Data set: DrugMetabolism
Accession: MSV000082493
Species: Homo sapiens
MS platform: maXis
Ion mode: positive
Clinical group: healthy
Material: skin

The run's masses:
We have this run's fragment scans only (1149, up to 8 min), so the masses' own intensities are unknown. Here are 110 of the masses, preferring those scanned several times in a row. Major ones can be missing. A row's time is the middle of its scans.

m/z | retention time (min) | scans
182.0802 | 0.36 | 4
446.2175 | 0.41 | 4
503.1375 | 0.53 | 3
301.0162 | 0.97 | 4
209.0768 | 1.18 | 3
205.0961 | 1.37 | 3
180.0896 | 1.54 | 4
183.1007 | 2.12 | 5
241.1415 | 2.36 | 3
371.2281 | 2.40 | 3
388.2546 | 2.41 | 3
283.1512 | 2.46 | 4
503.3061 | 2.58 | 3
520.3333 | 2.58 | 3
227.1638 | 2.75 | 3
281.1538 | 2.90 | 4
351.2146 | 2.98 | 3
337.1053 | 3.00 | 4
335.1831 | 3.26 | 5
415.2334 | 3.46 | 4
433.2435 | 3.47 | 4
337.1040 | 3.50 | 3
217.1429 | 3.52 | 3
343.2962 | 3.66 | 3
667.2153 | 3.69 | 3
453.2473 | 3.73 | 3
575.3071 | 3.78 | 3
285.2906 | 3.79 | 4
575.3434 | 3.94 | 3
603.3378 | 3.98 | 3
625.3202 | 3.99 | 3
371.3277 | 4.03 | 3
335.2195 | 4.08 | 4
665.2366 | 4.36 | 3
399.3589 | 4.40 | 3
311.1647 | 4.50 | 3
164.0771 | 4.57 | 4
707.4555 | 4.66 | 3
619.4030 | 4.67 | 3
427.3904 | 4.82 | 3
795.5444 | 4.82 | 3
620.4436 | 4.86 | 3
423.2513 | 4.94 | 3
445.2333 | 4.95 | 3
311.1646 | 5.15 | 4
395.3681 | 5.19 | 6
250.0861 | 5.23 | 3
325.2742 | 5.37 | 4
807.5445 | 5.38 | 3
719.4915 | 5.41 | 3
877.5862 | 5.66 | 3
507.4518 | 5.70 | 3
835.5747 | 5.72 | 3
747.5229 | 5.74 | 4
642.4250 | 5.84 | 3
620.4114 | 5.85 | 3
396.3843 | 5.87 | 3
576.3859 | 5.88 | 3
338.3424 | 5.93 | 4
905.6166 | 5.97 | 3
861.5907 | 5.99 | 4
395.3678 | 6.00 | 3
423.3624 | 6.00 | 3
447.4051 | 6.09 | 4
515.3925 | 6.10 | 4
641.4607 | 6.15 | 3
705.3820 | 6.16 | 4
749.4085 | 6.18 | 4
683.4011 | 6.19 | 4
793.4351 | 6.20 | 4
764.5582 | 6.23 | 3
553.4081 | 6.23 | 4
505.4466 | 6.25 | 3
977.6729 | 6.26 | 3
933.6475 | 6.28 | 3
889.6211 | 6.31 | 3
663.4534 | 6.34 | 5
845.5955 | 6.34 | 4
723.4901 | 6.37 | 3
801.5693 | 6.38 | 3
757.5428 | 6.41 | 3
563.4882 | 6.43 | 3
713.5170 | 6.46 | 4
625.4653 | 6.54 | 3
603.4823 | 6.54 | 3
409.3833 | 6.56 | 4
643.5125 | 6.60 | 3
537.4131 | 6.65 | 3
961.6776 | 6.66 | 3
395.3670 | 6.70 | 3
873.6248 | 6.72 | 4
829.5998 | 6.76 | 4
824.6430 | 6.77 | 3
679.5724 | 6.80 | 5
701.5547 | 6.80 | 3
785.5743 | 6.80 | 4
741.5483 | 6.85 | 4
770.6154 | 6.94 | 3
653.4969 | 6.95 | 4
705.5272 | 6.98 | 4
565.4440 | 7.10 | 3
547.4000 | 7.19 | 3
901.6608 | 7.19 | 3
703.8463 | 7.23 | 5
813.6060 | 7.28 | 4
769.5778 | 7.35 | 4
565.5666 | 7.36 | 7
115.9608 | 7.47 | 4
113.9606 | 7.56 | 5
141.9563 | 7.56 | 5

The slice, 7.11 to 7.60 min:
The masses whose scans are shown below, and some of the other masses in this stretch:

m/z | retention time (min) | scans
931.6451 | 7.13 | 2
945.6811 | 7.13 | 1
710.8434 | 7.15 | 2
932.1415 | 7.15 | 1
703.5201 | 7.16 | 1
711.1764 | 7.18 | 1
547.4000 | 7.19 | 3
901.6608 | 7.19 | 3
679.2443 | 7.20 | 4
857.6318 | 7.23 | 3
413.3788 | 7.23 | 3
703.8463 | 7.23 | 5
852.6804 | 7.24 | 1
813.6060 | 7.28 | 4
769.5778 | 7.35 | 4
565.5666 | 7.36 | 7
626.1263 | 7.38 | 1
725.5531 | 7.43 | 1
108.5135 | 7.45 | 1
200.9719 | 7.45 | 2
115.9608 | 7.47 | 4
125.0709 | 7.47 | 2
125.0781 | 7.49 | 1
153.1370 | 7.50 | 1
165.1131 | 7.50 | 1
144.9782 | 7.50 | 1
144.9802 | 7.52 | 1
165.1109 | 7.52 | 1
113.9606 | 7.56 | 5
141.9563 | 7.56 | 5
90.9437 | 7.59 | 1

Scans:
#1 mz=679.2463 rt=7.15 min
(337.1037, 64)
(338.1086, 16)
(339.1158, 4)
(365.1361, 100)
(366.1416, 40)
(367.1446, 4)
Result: Candidate ion formulas, none certain: C29H43O18+ 0.25.

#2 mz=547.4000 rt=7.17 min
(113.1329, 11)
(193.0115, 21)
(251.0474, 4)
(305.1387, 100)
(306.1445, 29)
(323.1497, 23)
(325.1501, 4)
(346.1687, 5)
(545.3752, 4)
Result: C33H55O6+; most likely C33H54O6 as [M+H]+. No structure assigned. Confidence 0.92. Class: Benzene and substituted derivatives.
Peak formulas, by exact mass: 323.1497 C17H23O6+ | 305.1387 C17H21O5+ | 193.0115 C9H5O5+ | 113.1329 C8H17+

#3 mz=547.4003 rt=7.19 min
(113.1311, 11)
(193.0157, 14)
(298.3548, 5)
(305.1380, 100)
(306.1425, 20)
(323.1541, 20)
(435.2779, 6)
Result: Tentatively Tris(2-ethylhexyl)trimellitate, CCCCC(CC)COC(=O)c1ccc(C(=O)OCC(CC)CCCC)c(C(=O)OCC(CC)CCCC)c1 or a related isomer (C33H54O6, [M+H]+). A better scan would help confirm this. Confidence 0.52.
Peak formulas, by exact mass: 305.1380 C17H21O5+ | 113.1311 C8H17+
Possible structures for C33H54O6 [M+H]+ (probability): Tris(2-ethylhexyl)trimellitate, CCCCC(CC)COC(=O)c1ccc(C(=O)OCC(CC)CCCC)c(C(=O)OCC(CC)CCCC)c1 (0.37) | trioctyl benzene-1,2,4-tricarboxylate, CCCCCCCCOC(=O)c1ccc(C(=O)OCCCCCCCC)c(C(=O)OCCCCCCCC)c1 (0.19) | tris(2-methylheptyl) benzene-1,2,4-tricarboxylate, CCCCCC(C)COC(=O)c1ccc(C(=O)OCC(C)CCCCC)c(C(=O)OCC(C)CCCCC)c1 (0.08) | CCCCCC(C)COC(=O)c1ccc(C(=O)OCCC(C)CCCC)c(C(=O)OCCCCC(C)CC)c1 (0.03) | other (0.33)

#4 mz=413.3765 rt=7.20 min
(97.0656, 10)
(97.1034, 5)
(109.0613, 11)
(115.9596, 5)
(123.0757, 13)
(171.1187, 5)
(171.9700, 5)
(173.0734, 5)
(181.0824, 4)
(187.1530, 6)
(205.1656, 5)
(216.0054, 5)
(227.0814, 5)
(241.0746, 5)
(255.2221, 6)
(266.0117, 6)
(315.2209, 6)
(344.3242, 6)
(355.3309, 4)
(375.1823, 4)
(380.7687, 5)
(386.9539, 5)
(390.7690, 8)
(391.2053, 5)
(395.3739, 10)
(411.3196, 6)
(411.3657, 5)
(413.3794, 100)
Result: Ion formula probably C29H49O+. A better scan would help confirm this.

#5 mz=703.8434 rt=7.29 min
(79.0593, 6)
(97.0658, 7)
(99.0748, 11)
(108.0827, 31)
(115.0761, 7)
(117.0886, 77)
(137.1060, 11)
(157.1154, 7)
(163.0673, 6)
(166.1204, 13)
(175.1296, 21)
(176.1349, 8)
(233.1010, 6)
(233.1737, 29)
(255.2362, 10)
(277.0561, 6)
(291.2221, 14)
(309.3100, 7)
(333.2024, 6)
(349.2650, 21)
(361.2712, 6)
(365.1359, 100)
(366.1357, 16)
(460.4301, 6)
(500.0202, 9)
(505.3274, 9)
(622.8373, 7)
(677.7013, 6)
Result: Fragments with one fitting formula: 115.0761 C6H11O2+, 97.0658 C6H9O+.

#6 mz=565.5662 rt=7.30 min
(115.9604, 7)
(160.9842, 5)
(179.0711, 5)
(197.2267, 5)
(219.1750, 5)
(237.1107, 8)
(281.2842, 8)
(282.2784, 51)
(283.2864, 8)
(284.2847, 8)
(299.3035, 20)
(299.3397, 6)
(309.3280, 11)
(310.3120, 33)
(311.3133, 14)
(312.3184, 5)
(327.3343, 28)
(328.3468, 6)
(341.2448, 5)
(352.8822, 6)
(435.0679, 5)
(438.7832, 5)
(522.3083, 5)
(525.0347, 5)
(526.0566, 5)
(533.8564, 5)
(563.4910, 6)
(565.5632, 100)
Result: Ion formula probably C36H73N2O2+. Confidence 0.51.
Peak formulas, by exact mass: 565.5632 precursor | 327.3343 C20H43N2O+ | 299.3397 C19H43N2+ | 299.3035 C18H39N2O+ | 282.2784 C18H36NO+ | 281.2842 C19H37O+ | 219.1750 C15H23O+ | 197.2267 C14H29+
Possible structures for C36H72N2O2 [M+H]+ (probability): N-[2-(hexadecanoylamino)ethyl]octadecanamide, CCCCCCCCCCCCCCCCCC(=O)NCCNC(=O)CCCCCCCCCCCCCCC (0.36) | N-[4-(hexadecanoylamino)butyl]hexadecanamide, CCCCCCCCCCCCCCCC(=O)NCCCCNC(=O)CCCCCCCCCCCCCCC (0.06) | other (0.58)

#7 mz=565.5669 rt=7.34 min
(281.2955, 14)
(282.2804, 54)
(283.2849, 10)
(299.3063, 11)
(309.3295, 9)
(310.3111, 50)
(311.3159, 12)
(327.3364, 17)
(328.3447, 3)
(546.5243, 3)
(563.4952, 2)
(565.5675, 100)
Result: [M+H]+ of C36H72N2O2; probably N-[2-(hexadecanoylamino)ethyl]octadecanamide, CCCCCCCCCCCCCCCCCC(=O)NCCNC(=O)CCCCCCCCCCCCCCC or a near isomer. Confidence 0.72.
Peak formulas, by exact mass: 565.5675 precursor | 327.3364 C20H43N2O+ | 310.3111 C20H40NO+ | 299.3063 C18H39N2O+ | 282.2804 C18H36NO+ | 281.2955 C18H37N2+

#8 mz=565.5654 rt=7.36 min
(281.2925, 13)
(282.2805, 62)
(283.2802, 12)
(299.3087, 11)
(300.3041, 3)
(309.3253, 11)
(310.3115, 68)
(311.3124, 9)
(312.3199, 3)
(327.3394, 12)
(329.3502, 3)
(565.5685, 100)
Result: The ion is C36H73N2O2+. A better scan would help confirm this.

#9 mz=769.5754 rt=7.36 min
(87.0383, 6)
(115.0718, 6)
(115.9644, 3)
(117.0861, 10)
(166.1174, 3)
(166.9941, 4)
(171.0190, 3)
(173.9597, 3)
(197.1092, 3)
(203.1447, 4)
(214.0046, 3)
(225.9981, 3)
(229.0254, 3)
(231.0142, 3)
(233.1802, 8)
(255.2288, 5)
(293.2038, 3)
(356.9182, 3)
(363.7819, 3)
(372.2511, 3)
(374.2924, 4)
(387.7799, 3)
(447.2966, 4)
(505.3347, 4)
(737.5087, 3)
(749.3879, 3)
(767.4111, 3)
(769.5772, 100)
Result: Ion formula probably C44H82O8P+. This ion alone may not settle the call.

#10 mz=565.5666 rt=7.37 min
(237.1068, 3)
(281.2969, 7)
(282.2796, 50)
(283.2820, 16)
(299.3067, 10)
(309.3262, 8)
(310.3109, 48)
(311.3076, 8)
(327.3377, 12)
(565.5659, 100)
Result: [M+H]+ of C36H72N2O2; probably N-[2-(hexadecanoylamino)ethyl]octadecanamide, CCCCCCCCCCCCCCCCCC(=O)NCCNC(=O)CCCCCCCCCCCCCCC or a near isomer. Confidence 0.72.
Peak formulas, by exact mass: 565.5659 precursor | 327.3377 C20H43N2O+ | 310.3109 C20H40NO+ | 309.3262 C20H41N2+ | 299.3067 C18H39N2O+ | 282.2796 C18H36NO+

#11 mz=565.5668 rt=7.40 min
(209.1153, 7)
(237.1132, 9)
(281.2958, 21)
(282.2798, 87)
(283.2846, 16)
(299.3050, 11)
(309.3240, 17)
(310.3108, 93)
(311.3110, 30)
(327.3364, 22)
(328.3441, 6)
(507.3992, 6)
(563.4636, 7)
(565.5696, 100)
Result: [M+H]+ of C36H72N2O2; probably N-[2-(hexadecanoylamino)ethyl]octadecanamide, CCCCCCCCCCCCCCCCCC(=O)NCCNC(=O)CCCCCCCCCCCCCCC or a near isomer. Confidence 0.72.
Peak formulas, by exact mass: 565.5696 precursor | 327.3364 C20H43N2O+ | 310.3108 C20H40NO+ | 309.3240 C20H41N2+ | 299.3050 C18H39N2O+ | 282.2798 C18H36NO+ | 281.2958 C18H37N2+

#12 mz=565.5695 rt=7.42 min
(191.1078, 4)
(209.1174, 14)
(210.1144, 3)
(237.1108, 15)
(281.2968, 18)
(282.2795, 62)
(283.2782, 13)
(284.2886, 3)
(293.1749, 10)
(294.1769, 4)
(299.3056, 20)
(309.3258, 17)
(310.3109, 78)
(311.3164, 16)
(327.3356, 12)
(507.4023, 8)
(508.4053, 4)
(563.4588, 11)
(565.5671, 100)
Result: [M+H]+ of C36H72N2O2; probably N-[2-(hexadecanoylamino)ethyl]octadecanamide, CCCCCCCCCCCCCCCCCC(=O)NCCNC(=O)CCCCCCCCCCCCCCC or a near isomer. Confidence 0.71.
Peak formulas, by exact mass: 565.5671 precursor | 327.3356 C20H43N2O+ | 310.3109 C20H40NO+ | 309.3258 C20H41N2+ | 299.3056 C18H39N2O+ | 282.2795 C18H36NO+

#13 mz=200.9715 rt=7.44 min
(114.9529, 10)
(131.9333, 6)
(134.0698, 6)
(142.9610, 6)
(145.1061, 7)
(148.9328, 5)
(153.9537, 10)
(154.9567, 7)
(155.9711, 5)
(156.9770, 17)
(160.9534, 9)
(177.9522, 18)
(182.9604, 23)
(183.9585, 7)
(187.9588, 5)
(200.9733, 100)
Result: Reads as inorganic or metal-containing ion. A better scan would help confirm this. Confidence 0.78.

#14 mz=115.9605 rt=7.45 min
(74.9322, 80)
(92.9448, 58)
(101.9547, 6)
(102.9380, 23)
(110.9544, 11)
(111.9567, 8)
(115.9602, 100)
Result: Reads as inorganic or metal-containing ion. Confidence 0.80.

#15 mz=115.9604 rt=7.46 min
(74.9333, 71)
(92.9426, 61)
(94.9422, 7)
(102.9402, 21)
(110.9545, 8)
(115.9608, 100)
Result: Reads as inorganic or metal-containing ion. Confidence 0.80.

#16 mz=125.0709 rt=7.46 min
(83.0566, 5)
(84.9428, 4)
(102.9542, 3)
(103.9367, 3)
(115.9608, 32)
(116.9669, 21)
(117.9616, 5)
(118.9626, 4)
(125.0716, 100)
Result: Ion formula probably C6H9N2O+. A better scan would help confirm this.

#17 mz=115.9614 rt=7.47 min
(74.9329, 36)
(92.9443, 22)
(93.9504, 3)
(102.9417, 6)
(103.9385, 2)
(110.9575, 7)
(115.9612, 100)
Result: Reads as inorganic or metal-containing ion. Confidence 0.80.

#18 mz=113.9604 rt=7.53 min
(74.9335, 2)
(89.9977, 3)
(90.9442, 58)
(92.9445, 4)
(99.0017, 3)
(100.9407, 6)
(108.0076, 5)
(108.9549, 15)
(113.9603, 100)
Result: Reads as inorganic or metal-containing ion. Confidence 0.80.

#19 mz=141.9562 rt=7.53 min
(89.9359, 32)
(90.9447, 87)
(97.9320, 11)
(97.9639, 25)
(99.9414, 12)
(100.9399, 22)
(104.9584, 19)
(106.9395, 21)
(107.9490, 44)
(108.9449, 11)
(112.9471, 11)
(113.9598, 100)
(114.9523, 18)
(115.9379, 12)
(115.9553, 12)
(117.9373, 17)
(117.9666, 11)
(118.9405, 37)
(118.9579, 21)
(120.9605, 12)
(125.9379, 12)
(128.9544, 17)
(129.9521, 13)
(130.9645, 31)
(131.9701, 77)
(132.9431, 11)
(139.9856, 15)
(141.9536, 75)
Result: Reads as inorganic or metal-containing ion. Confidence 0.80.

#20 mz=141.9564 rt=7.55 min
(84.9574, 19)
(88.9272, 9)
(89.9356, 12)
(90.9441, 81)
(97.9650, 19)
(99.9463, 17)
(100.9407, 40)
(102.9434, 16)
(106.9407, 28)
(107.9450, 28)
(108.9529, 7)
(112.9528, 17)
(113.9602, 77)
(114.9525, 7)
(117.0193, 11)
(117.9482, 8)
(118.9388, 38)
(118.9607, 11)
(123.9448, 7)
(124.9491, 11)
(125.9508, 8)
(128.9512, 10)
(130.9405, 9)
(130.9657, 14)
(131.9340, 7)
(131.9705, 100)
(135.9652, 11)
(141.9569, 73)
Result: Reads as inorganic or metal-containing ion. Confidence 0.80.

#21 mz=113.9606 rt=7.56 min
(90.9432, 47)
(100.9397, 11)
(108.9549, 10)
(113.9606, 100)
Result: Reads as inorganic or metal-containing ion. Confidence 0.80.

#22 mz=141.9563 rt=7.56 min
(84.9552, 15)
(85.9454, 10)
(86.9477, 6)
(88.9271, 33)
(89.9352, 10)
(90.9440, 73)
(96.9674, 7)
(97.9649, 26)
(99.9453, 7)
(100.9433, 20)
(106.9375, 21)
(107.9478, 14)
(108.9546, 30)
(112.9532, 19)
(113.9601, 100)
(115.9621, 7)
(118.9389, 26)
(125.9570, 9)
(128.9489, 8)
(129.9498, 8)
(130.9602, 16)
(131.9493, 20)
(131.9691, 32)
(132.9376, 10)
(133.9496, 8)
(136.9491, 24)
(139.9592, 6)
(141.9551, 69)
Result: Reads as inorganic or metal-containing ion. Confidence 0.80.

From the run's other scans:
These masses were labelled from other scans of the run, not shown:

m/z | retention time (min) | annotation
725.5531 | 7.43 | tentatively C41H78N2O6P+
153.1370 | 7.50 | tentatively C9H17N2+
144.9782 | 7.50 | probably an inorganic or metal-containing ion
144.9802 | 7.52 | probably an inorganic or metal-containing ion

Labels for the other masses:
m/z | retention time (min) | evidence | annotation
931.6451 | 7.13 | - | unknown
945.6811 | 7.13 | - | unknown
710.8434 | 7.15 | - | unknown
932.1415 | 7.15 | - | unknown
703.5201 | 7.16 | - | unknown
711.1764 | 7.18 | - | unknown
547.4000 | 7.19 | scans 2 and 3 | tentatively Tris(2-ethylhexyl)trimellitate or an isomer, C33H54O6 [M+H]+, usually a lab contaminant
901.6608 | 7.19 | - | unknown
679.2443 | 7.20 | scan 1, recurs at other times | unknown (perhaps background, or a peak's tail)
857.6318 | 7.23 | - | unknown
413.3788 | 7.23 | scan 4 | tentatively C29H49O+
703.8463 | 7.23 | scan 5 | unknown
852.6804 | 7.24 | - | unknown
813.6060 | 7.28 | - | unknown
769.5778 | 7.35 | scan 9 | tentatively C44H82O8P+
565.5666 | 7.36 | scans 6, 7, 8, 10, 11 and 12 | likely N-[2-(hexadecanoylamino)ethyl]octadecanamide or an isomer, C36H72N2O2 [M+H]+, usually a lab contaminant
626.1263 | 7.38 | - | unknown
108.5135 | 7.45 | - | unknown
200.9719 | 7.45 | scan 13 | probably an inorganic or metal-containing ion
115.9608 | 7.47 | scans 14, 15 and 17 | probably an inorganic or metal-containing ion
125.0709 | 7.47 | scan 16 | tentatively C6H9N2O+
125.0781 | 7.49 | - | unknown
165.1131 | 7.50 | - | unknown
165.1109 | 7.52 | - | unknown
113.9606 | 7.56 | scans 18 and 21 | probably an inorganic or metal-containing ion
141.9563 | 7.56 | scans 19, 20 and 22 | probably an inorganic or metal-containing ion
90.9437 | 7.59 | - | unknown